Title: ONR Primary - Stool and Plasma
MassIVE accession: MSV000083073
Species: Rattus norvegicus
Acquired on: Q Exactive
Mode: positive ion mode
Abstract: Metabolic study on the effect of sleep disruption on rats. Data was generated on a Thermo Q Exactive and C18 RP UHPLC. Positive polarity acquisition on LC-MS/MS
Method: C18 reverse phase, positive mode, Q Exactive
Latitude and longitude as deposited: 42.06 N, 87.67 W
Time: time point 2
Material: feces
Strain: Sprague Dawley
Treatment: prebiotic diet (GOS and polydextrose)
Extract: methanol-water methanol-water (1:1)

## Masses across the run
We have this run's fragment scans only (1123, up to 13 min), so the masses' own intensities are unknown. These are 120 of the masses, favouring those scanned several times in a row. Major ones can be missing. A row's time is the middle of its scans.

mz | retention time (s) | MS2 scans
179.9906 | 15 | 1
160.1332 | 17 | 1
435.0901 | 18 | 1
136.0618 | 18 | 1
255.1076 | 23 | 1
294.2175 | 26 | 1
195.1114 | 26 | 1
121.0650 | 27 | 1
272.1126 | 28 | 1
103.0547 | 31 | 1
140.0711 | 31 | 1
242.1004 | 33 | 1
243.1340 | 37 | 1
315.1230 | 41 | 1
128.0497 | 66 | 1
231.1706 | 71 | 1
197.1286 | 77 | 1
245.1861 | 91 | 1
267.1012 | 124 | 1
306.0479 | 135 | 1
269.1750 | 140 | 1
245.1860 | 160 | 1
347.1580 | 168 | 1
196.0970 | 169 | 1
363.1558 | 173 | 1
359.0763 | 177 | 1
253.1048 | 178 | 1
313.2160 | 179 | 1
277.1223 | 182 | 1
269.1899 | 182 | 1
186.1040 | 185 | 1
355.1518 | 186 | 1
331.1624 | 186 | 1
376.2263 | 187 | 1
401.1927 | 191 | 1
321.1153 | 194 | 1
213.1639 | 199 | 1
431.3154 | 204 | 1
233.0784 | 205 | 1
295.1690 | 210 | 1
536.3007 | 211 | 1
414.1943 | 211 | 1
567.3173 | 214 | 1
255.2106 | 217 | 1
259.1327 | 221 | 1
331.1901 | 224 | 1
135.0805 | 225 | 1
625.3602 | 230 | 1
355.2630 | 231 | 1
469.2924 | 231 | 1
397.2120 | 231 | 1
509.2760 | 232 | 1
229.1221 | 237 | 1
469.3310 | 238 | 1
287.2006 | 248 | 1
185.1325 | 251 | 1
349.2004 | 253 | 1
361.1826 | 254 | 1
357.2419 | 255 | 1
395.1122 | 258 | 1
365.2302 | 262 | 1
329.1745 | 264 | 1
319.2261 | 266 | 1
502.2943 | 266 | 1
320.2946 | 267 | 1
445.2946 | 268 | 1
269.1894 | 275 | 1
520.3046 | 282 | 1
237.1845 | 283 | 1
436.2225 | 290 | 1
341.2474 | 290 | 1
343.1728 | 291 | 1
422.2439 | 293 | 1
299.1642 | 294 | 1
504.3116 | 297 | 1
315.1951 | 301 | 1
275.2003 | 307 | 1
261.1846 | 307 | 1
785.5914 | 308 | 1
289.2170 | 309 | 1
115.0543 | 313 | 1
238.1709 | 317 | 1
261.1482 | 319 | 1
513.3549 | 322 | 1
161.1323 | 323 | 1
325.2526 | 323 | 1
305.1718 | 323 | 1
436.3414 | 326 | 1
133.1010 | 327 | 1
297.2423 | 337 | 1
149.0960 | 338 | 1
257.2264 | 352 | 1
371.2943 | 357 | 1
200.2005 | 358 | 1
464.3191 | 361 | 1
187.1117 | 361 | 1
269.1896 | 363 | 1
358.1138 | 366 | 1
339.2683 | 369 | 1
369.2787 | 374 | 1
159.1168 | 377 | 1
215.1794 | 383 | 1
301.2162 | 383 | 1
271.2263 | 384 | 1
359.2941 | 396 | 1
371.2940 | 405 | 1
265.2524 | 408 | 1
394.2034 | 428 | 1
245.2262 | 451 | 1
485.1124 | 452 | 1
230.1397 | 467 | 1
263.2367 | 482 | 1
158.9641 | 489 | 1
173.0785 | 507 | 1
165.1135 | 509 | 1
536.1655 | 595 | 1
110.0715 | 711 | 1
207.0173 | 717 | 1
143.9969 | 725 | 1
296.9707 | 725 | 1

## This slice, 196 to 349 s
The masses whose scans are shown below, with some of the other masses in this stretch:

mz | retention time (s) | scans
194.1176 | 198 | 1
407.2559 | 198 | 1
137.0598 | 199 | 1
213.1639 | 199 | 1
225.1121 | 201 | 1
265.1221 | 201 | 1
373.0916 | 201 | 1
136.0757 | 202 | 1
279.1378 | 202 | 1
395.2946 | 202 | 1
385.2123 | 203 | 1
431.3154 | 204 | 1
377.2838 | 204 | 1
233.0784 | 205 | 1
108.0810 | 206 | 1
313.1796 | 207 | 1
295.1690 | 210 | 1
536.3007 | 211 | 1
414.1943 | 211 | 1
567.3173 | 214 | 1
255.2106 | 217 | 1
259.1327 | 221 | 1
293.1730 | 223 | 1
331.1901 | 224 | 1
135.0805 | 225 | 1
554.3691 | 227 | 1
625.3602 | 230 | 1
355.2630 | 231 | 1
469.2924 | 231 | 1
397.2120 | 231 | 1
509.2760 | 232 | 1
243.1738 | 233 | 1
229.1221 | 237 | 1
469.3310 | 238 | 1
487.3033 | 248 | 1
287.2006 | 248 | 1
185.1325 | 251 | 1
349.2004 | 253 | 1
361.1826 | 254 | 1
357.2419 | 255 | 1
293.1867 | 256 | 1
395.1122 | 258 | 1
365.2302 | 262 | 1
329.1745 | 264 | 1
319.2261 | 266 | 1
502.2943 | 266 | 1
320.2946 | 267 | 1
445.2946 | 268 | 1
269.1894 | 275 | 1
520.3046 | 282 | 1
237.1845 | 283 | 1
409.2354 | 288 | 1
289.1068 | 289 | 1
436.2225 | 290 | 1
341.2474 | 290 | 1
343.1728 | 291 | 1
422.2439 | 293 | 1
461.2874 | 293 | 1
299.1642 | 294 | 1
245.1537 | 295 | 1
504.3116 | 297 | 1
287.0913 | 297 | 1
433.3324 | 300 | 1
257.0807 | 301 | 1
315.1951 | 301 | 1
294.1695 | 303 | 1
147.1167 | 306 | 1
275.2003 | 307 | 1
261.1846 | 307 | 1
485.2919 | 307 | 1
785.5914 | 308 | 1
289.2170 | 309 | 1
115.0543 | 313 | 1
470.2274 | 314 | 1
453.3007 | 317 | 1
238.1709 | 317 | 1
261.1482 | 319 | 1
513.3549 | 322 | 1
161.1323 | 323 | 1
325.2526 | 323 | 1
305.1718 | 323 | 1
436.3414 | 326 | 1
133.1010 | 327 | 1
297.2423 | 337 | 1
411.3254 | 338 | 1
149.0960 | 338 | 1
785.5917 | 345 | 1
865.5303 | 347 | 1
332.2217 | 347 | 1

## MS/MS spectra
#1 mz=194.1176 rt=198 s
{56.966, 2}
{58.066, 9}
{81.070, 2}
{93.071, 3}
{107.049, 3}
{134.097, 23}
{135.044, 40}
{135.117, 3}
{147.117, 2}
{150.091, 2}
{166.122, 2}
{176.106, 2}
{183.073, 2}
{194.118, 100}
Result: Ion formula C11H16NO2+; adduct and structure open.
Fragment ions: 58.066 C3H8N+ (loss of C8H8O2) | 81.070 C6H9+ (loss of C5H7NO2) | 93.071 C7H9+ (loss of C4H7NO2) | 107.049 C7H7O+ (loss of C4H9NO) | 134.097 C9H12N+ (loss of C2H4O2) | 135.044 C8H7O2+ (loss of C3H9N) | 135.117 C10H15+ (loss of CHNO2) | 150.091 C9H12NO+ (loss of C2H4O) | 166.122 C10H16NO+ (loss of CO) | 194.118 C11H16NO2+ (precursor)

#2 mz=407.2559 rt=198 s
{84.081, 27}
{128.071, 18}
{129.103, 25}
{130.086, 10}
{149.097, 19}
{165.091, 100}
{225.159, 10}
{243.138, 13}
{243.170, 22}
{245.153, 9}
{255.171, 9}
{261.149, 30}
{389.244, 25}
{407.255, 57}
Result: Likely formula C22H34N2O5 ([M+H]+, ion C22H35N2O5+).
Fragment ions: 84.081 C5H10N+ | 128.071 C6H10NO2+ | 129.103 C6H13N2O+ | 130.086 C6H12NO2+ | 149.097 C10H13O+ | 165.091 C10H13O2+ | 225.159 C12H21N2O2+ (loss of C10H14O3) | 243.138 C16H19O2+ (loss of C6H16N2O3) | 243.170 C12H23N2O3+ (loss of C10H12O2) | 245.153 C16H21O2+ (loss of C6H14N2O3) | 255.171 C13H23N2O3+ (loss of C9H12O2) | 261.149 C16H21O3+ (loss of C6H14N2O2) | 389.244 C22H33N2O4+ (loss of H2O) | 407.255 C22H35N2O5+ (precursor)
Candidates for C22H34N2O5 [M+H]+, with the chance of each: Cc1c(C)c2c(c(C)c1O)CCC(C)(CCC(=O)NC(CCCCN)C(=O)O)O2 (in silico) 0.17 | Cc1c(C)c2c(c(C)c1O)CCC(C)(CCC(=O)NCCCCC(N)C(=O)O)O2 (in silico) 0.05 | something else 0.78

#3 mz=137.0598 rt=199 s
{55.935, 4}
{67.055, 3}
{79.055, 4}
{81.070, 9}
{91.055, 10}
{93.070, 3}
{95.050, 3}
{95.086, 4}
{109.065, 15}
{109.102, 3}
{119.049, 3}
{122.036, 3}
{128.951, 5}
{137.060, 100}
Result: Ion formula C8H9O2+; adduct and structure open.
Fragment ions: 67.055 C5H7+ (loss of C3H2O2) | 79.055 C6H7+ (loss of C2H2O2) | 81.070 C6H9+ (loss of C2O2) | 91.055 C7H7+ (loss of CH2O2) | 93.070 C7H9+ (loss of CO2) | 95.050 C6H7O+ (loss of C2H2O) | 109.065 C7H9O+ (loss of CO) | 119.049 C8H7O+ (loss of H2O) | 122.036 C7H6O2+• | 137.060 C8H9O2+ (precursor)

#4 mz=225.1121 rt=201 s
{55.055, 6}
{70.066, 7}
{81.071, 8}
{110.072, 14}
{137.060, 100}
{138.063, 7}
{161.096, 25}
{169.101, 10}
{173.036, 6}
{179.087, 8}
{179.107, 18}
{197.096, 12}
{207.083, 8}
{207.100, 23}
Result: Likely formula C12H16O4 ([M+H]+, ion C12H17O4+).
Fragment ions: 55.055 C4H7+ (loss of C8H10O4) | 81.071 C6H9+ (loss of C6H8O4) | 137.060 C8H9O2+ (loss of C4H8O2) | 161.096 C11H13O+ (loss of CH2O2 + H2O) | 179.107 C11H15O2+ (loss of CH2O2)

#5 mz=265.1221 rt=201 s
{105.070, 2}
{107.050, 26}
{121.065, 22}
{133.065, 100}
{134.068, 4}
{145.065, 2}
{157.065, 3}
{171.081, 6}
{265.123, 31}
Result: Ion formula C18H17O2+; adduct and structure open.
Fragment ions: 107.050 C7H7O+ (loss of C11H10O) | 121.065 C8H9O+ (loss of C10H8O) | 133.065 C9H9O+ (loss of C9H8O) | 171.081 C12H11O+ (loss of C6H6O) | 265.123 C18H17O2+ (precursor)

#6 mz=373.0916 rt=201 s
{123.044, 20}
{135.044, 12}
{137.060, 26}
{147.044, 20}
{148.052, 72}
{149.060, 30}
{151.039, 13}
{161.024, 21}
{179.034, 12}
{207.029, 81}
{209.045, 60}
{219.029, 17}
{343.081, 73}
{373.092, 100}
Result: Likely formula C19H16O8 ([M+H]+, ion C19H17O8+). Class: Coumarinolignans.
Fragment ions: 123.044 C7H7O2+ | 135.044 C8H7O2+ | 137.060 C8H9O2+ | 147.044 C9H7O2+ | 148.052 C9H8O2+• | 149.060 C9H9O2+ | 151.039 C8H7O3+ | 161.024 C9H5O3+ | 179.034 C9H7O4+ (loss of C10H10O4) | 207.029 C10H7O5+ (loss of C9H10O3) | 209.045 C10H9O5+ (loss of C9H8O3) | 219.029 C11H7O5+ (loss of C8H10O3) | 343.081 C18H15O7+ (loss of CH2O) | 373.092 C19H17O8+ (precursor)
Candidates for C19H16O8 [M+H]+, with the chance of each: COc1c2c(cc3ccc(=O)oc13)OC(c1ccc(O)c(O)c1)C(CO)O2 0.14 | COc1cc2ccc(=O)oc2c2c1OC(c1ccc(O)c(O)c1)C(CO)O2 (in silico) 0.05 | COc1cc2ccc(=O)oc2c2c1OC(CO)C(c1ccc(O)c(O)c1)O2 (in silico) 0.03 | something else 0.78

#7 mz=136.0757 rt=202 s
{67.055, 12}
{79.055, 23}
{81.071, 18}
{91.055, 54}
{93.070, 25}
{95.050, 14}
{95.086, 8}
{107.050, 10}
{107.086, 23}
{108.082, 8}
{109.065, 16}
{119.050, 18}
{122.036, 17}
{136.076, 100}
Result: Ion formula C8H10NO+; adduct and structure open.
Fragment ions: 67.055 C5H7+ (loss of C3H3NO) | 79.055 C6H7+ (loss of C2H3NO) | 81.071 C6H9+ (loss of C2HNO) | 91.055 C7H7+ (loss of CH3NO) | 93.070 C7H9+ (loss of HNCO) | 95.050 C6H7O+ (loss of C2H3N) | 107.050 C7H7O+ (loss of CH3N) | 108.082 C7H10N+ (loss of CO) | 109.065 C7H9O+ (loss of HCN) | 119.050 C8H7O+ (loss of NH3) | 136.076 C8H10NO+ (precursor)

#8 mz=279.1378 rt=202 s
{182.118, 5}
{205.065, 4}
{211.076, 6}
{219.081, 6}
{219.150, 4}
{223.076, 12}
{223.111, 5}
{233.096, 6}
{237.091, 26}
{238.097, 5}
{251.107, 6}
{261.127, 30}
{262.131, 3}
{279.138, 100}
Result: Ion formula C19H19O2+; adduct and structure open.
Fragment ions: 205.065 C15H9O+ (loss of C4H10O) | 211.076 C14H11O2+ (loss of C5H8) | 219.081 C16H11O+ (loss of C3H8O) | 223.076 C15H11O2+ (loss of C4H8) | 233.096 C17H13O+ (loss of C2H6O) | 237.091 C16H13O2+ (loss of C3H6) | 251.107 C17H15O2+ (loss of C2H4) | 261.127 C19H17O+ (loss of H2O) | 279.138 C19H19O2+ (precursor)

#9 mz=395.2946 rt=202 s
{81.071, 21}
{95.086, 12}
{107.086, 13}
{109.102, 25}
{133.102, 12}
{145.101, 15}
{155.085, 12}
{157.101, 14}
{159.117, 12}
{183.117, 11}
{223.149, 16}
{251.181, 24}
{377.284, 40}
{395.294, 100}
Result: Ion formula C27H39O2+; adduct and structure open. Class: Steroids and steroid derivatives.
Fragment ions: 81.071 C6H9+ | 95.086 C7H11+ | 107.086 C8H11+ | 109.102 C8H13+ | 133.102 C10H13+ | 145.101 C11H13+ | 155.085 C12H11+ | 157.101 C12H13+ | 159.117 C12H15+ | 183.117 C14H15+ | 223.149 C17H19+ (loss of C10H20O2) | 251.181 C19H23+ (loss of C8H16O2) | 377.284 C27H37O+ (loss of H2O) | 395.294 C27H39O2+ (precursor)

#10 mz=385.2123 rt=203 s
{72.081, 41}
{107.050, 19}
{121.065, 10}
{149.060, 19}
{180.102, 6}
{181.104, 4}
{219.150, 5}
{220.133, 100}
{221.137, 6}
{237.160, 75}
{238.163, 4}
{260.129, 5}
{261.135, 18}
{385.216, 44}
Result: Ion formula C22H29N2O4+; adduct and structure open.
Fragment ions: 72.081 C4H10N+ | 107.050 C7H7O+ | 121.065 C8H9O+ | 149.060 C9H9O2+ | 180.102 C10H14NO2+ | 219.150 C13H19N2O+ (loss of C9H10O3) | 220.133 C13H18NO2+ (loss of C9H11NO2) | 237.160 C13H21N2O2+ (loss of C9H8O2) | 260.129 C15H18NO3+ (loss of C7H11NO) | 385.216 C22H29N2O4+ (precursor)

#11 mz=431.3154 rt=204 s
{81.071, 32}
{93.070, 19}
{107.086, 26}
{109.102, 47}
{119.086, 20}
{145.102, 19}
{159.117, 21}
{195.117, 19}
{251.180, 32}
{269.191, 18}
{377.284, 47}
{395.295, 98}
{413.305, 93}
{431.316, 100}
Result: Ion formula C27H43O4+; adduct and structure open. Class: Steroids and steroid derivatives.
Fragment ions: 81.071 C6H9+ | 93.070 C7H9+ | 107.086 C8H11+ | 109.102 C8H13+ | 119.086 C9H11+ | 145.102 C11H13+ | 159.117 C12H15+ | 195.117 C15H15+ | 269.191 C19H25O+ (loss of C8H18O3) | 377.284 C27H37O+ (loss of 3 H2O) | 395.295 C27H39O2+ (loss of 2 H2O) | 413.305 C27H41O3+ (loss of H2O) | 431.316 C27H43O4+ (precursor)

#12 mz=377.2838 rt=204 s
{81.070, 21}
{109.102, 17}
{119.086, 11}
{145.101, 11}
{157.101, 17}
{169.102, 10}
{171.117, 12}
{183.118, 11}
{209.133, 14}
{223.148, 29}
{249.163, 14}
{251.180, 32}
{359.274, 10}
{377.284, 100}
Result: Ion formula C27H37O+; adduct and structure open. Class: Steroids and steroid derivatives.
Fragment ions: 81.070 C6H9+ | 109.102 C8H13+ | 119.086 C9H11+ | 145.101 C11H13+ | 157.101 C12H13+ | 169.102 C13H13+ | 171.117 C13H15+ | 183.118 C14H15+ (loss of C13H22O) | 209.133 C16H17+ (loss of C11H20O) | 223.148 C17H19+ (loss of C10H18O) | 251.180 C19H23+ (loss of C8H14O) | 359.274 C27H35+ (loss of H2O) | 377.284 C27H37O+ (precursor)

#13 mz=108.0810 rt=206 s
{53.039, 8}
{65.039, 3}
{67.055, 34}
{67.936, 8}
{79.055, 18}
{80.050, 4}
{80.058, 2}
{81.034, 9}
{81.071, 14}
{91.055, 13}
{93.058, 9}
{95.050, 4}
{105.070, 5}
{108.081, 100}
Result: Ion formula C7H10N+; adduct and structure open.
Fragment ions: 53.039 C4H5+ (loss of C3H5N) | 65.039 C5H5+ (loss of C2H5N) | 67.055 C5H7+ (loss of C2H3N) | 79.055 C6H7+ (loss of CH3N) | 80.050 C5H6N+ (loss of C2H4) | 81.071 C6H9+ (loss of HCN) | 91.055 C7H7+ (loss of NH3) | 93.058 C6H7N+• | 108.081 C7H10N+ (precursor)

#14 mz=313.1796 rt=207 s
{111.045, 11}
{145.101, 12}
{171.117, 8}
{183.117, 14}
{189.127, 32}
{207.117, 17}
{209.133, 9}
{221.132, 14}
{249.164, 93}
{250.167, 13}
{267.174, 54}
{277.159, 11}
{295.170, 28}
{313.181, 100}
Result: Ion formula C20H25O3+; adduct and structure open.
Fragment ions: 111.045 C6H7O2+ | 145.101 C11H13+ (loss of C9H12O3) | 171.117 C13H15+ (loss of C7H10O3) | 183.117 C14H15+ (loss of C6H10O3) | 189.127 C13H17O+ (loss of C7H8O2) | 207.117 C16H15+ (loss of C4H10O3) | 209.133 C16H17+ (loss of C4H8O3) | 221.132 C17H17+ (loss of C3H8O3) | 249.164 C19H21+ (loss of CH2O2 + H2O) | 267.174 C19H23O+ (loss of CH2O2) | 277.159 C20H21O+ (loss of 2 H2O) | 295.170 C20H23O2+ (loss of H2O) | 313.181 C20H25O3+ (precursor)

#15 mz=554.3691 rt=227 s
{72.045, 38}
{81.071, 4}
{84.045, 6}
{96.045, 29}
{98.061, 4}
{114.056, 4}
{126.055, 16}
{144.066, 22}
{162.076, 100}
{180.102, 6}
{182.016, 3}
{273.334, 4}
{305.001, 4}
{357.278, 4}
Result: Likely formula C30H51NO8 ([M+H]+, ion C30H52NO8+). Class: Steroids and steroid derivatives.
Fragment ions: 72.045 C3H6NO+ | 84.045 C4H6NO+ | 96.045 C5H6NO+ | 98.061 C5H8NO+ | 126.055 C6H8NO2+ | 144.066 C6H10NO3+ | 162.076 C6H12NO4+ | 180.102 C10H14NO2+

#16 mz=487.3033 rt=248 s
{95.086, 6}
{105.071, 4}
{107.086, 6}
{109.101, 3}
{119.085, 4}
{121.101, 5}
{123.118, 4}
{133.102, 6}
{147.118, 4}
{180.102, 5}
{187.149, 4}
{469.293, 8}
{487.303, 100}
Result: Likely formula C27H44O6 ([M+Na]+, ion C27H44NaO6+). Class: Prenol lipids.
Fragment ions: 95.086 C7H11+ | 105.071 C8H9+ | 107.086 C8H11+ | 109.101 C8H13+ | 119.085 C9H11+ | 121.101 C9H13+ | 123.118 C9H15+ | 133.102 C10H13+ | 147.118 C11H15+ | 187.149 C14H19+ | 469.293 C27H42NaO5+ (loss of H2O) | 487.303 C27H44NaO6+ (precursor)
Candidates for C27H44O6 [M+Na]+, with the chance of each: Ecdysone, CC(C(O)CCC(C)(C)O)C1CCC2(O)C3=CC(=O)C4CC(O)C(O)CC4(C)C3CCC12C 0.44 | Ponasterone A, CC(C)CCC(O)C(C)(O)C1CCC2(O)C3=CC(=O)C4CC(O)C(O)CC4(C)C3CCC12C 0.06 | CC(CCC(O)C(C)(C)O)C1CCC2C(=CC3OOCC4=C3CC(O)CC4O)CCCC21C 0.05 | something else 0.45

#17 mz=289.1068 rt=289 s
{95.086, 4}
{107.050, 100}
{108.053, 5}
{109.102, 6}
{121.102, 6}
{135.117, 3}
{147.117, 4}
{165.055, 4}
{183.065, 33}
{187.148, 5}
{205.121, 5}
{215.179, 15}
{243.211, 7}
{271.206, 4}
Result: Likely formula C16H16O5 ([M+H]+, ion C16H17O5+). Class: Linear 1,3-diarylpropanoids.
Fragment ions: 95.086 C7H11+ (loss of C9H6O5) | 107.050 C7H7O+ (loss of C9H10O4) | 109.102 C8H13+ (loss of C8H4O5) | 121.102 C9H13+ (loss of C7H4O5) | 183.065 C9H11O4+ (loss of C7H6O)
Candidates for C16H16O5 [M+H]+, with the chance of each: Asebogenin, COc1cc(O)c(C(=O)CCc2ccc(O)cc2)c(O)c1 0.18 | COc1cc(O)cc(O)c1C(=O)CCc1ccc(O)cc1 0.05 | something else 0.77

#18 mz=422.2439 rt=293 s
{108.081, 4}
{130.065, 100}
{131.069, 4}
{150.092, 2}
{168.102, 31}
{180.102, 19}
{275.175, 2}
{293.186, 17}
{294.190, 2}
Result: Likely formula C25H31N3O3 ([M+H]+, ion C25H32N3O3+).
Fragment ions: 130.065 C9H8N+ | 168.102 C9H14NO2+ | 180.102 C10H14NO2+ | 293.186 C16H25N2O3+ (loss of C9H7N)

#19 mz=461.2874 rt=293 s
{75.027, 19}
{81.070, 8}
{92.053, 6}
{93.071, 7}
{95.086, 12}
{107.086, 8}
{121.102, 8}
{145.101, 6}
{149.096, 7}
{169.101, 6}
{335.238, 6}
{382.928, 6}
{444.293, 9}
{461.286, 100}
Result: Fragments with one fitting formula: 169.101 C13H13+, 145.101 C11H13+, 121.102 C9H13+, 107.086 C8H11+, 95.086 C7H11+, 81.070 C6H9+.

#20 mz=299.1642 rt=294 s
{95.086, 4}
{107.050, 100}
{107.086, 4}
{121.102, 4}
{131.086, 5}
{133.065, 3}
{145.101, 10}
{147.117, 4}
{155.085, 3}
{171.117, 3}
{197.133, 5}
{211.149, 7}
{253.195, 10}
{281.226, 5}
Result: Ion formula C19H23O3+; adduct and structure open.
Fragment ions: 107.050 C7H7O+ (loss of C12H16O2) | 121.102 C9H13+ (loss of C10H10O3) | 131.086 C10H11+ (loss of C9H12O3) | 145.101 C11H13+ (loss of C8H10O3) | 197.133 C15H17+ (loss of C4H6O3) | 211.149 C16H19+ (loss of C3H4O3)

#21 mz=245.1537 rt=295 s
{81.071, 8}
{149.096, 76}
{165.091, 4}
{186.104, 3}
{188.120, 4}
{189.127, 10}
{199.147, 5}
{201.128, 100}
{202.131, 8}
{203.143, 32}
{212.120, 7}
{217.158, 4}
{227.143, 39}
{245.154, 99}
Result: Ion formula C16H21O2+; adduct and structure open. Class: Benzopyrans.
Fragment ions: 81.071 C6H9+ (loss of C10H12O2) | 149.096 C10H13O+ (loss of C6H8O) | 189.127 C13H17O+ (loss of C3H4O) | 201.128 C14H17O+ (loss of C2H4O) | 203.143 C14H19O+ (loss of C2H2O) | 217.158 C15H21O+ (loss of CO) | 227.143 C16H19O+ (loss of H2O) | 245.154 C16H21O2+ (precursor)

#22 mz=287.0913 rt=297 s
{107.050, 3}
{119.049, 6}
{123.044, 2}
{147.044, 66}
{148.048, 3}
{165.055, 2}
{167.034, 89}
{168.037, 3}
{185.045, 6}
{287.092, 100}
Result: C16H14O5, seen as [M+H]+. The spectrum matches Sakuranetin, COc1cc(O)c2c(c1)OC(c1ccc(O)cc1)CC2=O (MSI level 2). (Phenylpropanoids and polyketides / Flavonoids).
Fragment ions: 107.050 C7H7O+ (loss of C9H8O4) | 119.049 C8H7O+ (loss of C8H8O4) | 123.044 C7H7O2+ (loss of C9H8O3) | 147.044 C9H7O2+ (loss of C7H8O3) | 165.055 C9H9O3+ (loss of C7H6O2) | 167.034 C8H7O4+ (loss of C8H8O) | 287.092 C16H15O5+ (precursor)

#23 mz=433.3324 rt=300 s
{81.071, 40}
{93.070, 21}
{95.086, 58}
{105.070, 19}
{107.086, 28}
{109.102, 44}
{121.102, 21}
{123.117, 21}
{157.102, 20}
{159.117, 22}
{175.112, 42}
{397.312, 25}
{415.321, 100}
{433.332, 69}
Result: Level 3: related to the [M+H]+ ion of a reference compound, CC(CCC(=O)O)C1CCC2C3CC(=O)C4CC(O)CCC4(C)C3CCC12C, with +C3H6 (+42.0470 Da). That gives C27H44O4 ([M+H]+). The scaffold is a hypothesis.
Fragment ions: 81.071 C6H9+ | 93.070 C7H9+ | 95.086 C7H11+ | 105.070 C8H9+ | 107.086 C8H11+ | 109.102 C8H13+ | 121.102 C9H13+ | 123.117 C9H15+ | 157.102 C12H13+ | 159.117 C12H15+ | 175.112 C12H15O+ | 397.312 C27H41O2+ (loss of 2 H2O) | 415.321 C27H43O3+ (loss of H2O) | 433.332 C27H45O4+ (precursor)

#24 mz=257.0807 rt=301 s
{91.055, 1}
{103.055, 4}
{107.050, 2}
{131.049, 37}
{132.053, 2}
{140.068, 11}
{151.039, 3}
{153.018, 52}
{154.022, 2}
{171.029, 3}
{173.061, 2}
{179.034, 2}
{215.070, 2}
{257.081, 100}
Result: C15H12O4, seen as [M+H]+. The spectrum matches Pinocembrin, Oc1cc(O)cc2c1C(=O)CC(c1ccccc1)O2 (MSI level 2). Class: Phenylpropanoids and polyketides / Flavonoids.
Fragment ions: 103.055 C8H7+ (loss of C7H6O4) | 107.050 C7H7O+ (loss of C8H6O3) | 131.049 C9H7O+ (loss of C6H6O3) | 151.039 C8H7O3+ (loss of C7H6O) | 153.018 C7H5O4+ (loss of C8H8) | 173.061 C11H9O2+ (loss of C4H4O2) | 179.034 C9H7O4+ (piece *C1CC(=O)c2c(O)cc(O)cc2O1) | 215.070 C13H11O3+ (loss of C2H2O) | 257.081 C15H13O4+ (precursor)

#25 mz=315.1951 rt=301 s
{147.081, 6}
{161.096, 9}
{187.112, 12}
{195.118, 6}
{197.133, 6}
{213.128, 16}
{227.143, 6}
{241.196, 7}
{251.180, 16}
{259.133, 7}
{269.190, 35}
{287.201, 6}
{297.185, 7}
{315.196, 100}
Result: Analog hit: 7-hydroxy-1,4a-dimethyl-9-oxo-7-propan-2-yl-2,3,4,4b,5,6,10,10a-octahydrophenanthrene-1-carboxylic acid | CC(C)C1(O)C=C2C(=O)CC3C(C)(C(=O)O)CCCC3(C)C2CC1 | [M+H-H2O]+ | delta -2.0157 | -H2. That gives C20H27O3+. The formula is firmer than the structure.
Fragment ions: 147.081 C10H11O+ (loss of C10H16O2) | 161.096 C11H13O+ (loss of C9H14O2) | 187.112 C13H15O+ (loss of C7H12O2) | 195.118 C15H15+ (loss of C5H12O3) | 197.133 C15H17+ (loss of C5H10O3) | 213.128 C15H17O+ (loss of C5H10O2) | 227.143 C16H19O+ (loss of C4H8O2) | 241.196 C18H25+ (loss of C2H2O3) | 251.180 C19H23+ (loss of CH2O2 + H2O) | 259.133 C16H19O3+ (loss of C4H8) | 269.190 C19H25O+ (loss of CH2O2) | 297.185 C20H25O2+ (loss of H2O) | 315.196 C20H27O3+ (precursor)

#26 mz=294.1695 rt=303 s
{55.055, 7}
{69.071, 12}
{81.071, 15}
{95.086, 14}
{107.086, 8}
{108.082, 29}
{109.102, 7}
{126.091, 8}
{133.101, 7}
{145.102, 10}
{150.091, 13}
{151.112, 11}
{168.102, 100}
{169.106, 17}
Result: Ion formula C16H24NO4+; adduct and structure open.
Fragment ions: 55.055 C4H7+ | 69.071 C5H9+ | 81.071 C6H9+ | 95.086 C7H11+ (loss of C9H13NO4) | 107.086 C8H11+ (loss of C8H13NO4) | 108.082 C7H10N+ (loss of C9H14O4) | 109.102 C8H13+ (loss of C8H11NO4) | 126.091 C7H12NO+ (loss of C9H12O3) | 133.101 C10H13+ (loss of C6H11NO4) | 145.102 C11H13+ (loss of C5H11NO4) | 150.091 C9H12NO+ (loss of C7H12O3) | 151.112 C10H15O+ (loss of C6H9NO3) | 168.102 C9H14NO2+ (loss of C7H10O2)

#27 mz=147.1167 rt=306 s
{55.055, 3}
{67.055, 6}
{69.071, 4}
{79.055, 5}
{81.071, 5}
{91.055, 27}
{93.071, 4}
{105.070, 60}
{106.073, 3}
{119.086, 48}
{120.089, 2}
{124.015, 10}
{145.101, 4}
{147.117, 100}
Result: Ion formula C11H15+; adduct and structure open.
Fragment ions: 55.055 C4H7+ (loss of C7H8) | 67.055 C5H7+ (loss of C6H8) | 69.071 C5H9+ (loss of C6H6) | 79.055 C6H7+ (loss of C5H8) | 81.071 C6H9+ (loss of C5H6) | 91.055 C7H7+ (loss of C4H8) | 93.071 C7H9+ (loss of C4H6) | 105.070 C8H9+ (loss of C3H6) | 119.086 C9H11+ (loss of C2H4) | 147.117 C11H15+ (precursor)

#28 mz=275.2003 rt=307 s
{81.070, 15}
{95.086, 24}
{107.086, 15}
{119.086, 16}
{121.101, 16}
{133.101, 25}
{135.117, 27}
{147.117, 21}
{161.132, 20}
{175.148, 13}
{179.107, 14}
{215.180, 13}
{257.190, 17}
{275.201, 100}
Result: Ion formula C18H27O2+; adduct and structure open.
Fragment ions: 81.070 C6H9+ (loss of C12H18O2) | 95.086 C7H11+ (loss of C11H16O2) | 107.086 C8H11+ (loss of C10H16O2) | 119.086 C9H11+ (loss of C9H16O2) | 121.101 C9H13+ (loss of C9H14O2) | 133.101 C10H13+ (loss of C8H14O2) | 135.117 C10H15+ (loss of C8H12O2) | 147.117 C11H15+ (loss of C7H12O2) | 161.132 C12H17+ (loss of C6H10O2) | 175.148 C13H19+ (loss of C5H8O2) | 179.107 C11H15O2+ (loss of C7H12) | 215.180 C16H23+ (loss of C2H4O2) | 257.190 C18H25O+ (loss of H2O) | 275.201 C18H27O2+ (precursor)

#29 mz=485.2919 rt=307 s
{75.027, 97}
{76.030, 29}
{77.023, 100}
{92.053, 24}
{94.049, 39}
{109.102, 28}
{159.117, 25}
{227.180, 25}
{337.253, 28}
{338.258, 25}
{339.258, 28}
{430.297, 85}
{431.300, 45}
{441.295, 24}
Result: Fragments with one fitting formula: 159.117 C12H15+, 109.102 C8H13+.

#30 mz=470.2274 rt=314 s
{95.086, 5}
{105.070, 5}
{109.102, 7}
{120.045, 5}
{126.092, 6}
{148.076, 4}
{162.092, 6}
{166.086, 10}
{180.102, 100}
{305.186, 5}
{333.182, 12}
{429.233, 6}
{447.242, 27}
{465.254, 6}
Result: Fragments with one fitting formula: 126.092 C7H12NO+, 109.102 C8H13+, 105.070 C8H9+. Candidate ion formulas, none certain: C25H32N3O6+, score 0.17.

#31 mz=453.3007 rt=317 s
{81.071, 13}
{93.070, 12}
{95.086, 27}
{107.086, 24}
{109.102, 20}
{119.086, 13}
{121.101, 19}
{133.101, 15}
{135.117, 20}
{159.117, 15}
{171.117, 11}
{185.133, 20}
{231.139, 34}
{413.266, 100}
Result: Fragments with one fitting formula: 171.117 C13H15+, 159.117 C12H15+, 135.117 C10H15+, 133.101 C10H13+, 121.101 C9H13+, 119.086 C9H11+, 109.102 C8H13+, 107.086 C8H11+, 95.086 C7H11+, 93.070 C7H9+, 81.071 C6H9+.

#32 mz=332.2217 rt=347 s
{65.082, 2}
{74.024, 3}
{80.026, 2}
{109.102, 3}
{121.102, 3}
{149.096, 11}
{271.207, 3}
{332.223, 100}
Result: Ion formula C20H30NO3+; adduct and structure open.
Fragment ions: 74.024 C2H4NO2+ | 80.026 C5H4O+• | 109.102 C8H13+ | 121.102 C9H13+ | 149.096 C10H13O+ (loss of C10H17NO2) | 332.223 C20H30NO3+ (precursor)

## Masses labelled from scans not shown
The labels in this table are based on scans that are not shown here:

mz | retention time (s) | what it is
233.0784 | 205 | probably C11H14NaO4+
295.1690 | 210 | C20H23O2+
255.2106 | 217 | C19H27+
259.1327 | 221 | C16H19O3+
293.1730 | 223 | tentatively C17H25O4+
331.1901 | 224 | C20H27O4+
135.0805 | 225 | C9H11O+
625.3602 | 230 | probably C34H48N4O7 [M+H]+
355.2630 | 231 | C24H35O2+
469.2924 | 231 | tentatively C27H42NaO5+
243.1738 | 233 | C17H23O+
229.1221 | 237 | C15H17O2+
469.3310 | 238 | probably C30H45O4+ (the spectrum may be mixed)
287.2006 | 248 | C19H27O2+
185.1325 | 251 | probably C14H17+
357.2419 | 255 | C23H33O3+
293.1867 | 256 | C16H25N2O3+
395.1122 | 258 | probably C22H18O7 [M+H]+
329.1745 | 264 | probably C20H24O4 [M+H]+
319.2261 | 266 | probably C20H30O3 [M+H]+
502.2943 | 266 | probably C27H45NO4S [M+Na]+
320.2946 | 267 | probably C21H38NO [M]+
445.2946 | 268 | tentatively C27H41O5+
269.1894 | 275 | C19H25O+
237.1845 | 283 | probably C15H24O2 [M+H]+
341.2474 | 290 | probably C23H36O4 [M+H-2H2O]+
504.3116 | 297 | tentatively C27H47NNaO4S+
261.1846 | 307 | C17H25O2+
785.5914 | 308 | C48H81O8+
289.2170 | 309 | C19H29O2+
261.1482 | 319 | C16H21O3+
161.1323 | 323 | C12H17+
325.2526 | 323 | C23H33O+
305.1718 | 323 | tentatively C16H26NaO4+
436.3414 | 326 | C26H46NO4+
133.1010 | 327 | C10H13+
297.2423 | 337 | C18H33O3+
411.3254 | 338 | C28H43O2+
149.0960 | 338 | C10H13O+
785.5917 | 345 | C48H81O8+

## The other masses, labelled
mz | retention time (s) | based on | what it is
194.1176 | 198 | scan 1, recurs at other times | C11H16NO2+ (perhaps background, or a peak's tail)
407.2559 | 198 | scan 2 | probably C22H34N2O5 [M+H]+
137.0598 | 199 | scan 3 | C8H9O2+
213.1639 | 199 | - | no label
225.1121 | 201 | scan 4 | probably C12H16O4 [M+H]+
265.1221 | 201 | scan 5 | C18H17O2+
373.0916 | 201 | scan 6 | probably C19H16O8 [M+H]+
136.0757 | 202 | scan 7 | C8H10NO+
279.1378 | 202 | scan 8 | C19H19O2+
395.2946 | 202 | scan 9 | C27H39O2+
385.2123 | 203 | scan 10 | C22H29N2O4+
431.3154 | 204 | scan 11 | C27H43O4+
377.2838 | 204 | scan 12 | C27H37O+
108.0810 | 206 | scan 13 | C7H10N+
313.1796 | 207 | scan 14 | C20H25O3+
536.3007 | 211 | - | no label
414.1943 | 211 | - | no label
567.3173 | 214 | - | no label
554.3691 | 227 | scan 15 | probably C30H51NO8 [M+H]+
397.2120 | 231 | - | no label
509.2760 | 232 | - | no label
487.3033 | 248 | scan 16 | probably C27H44O6 [M+Na]+
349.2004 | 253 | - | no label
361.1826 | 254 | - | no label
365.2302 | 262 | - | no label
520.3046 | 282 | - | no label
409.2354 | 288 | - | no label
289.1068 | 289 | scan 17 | probably C16H16O5 [M+H]+
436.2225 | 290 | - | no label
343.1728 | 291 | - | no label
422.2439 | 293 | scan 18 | probably C25H31N3O3 [M+H]+
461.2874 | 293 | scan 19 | no label
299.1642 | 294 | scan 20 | C19H23O3+
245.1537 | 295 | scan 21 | C16H21O2+
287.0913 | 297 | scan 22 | putatively Sakuranetin, C16H14O5 [M+H]+
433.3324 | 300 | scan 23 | probably C27H44O4 [M+H]+
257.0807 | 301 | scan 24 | putatively Pinocembrin, C15H12O4 [M+H]+
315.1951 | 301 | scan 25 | C20H27O3+
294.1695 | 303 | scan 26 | C16H24NO4+
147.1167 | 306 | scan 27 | C11H15+
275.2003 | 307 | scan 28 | C18H27O2+
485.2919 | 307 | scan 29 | no label
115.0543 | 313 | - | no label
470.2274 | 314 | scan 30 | no label
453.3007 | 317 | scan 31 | no label
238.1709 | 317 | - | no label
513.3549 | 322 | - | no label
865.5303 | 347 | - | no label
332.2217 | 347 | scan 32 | C20H30NO3+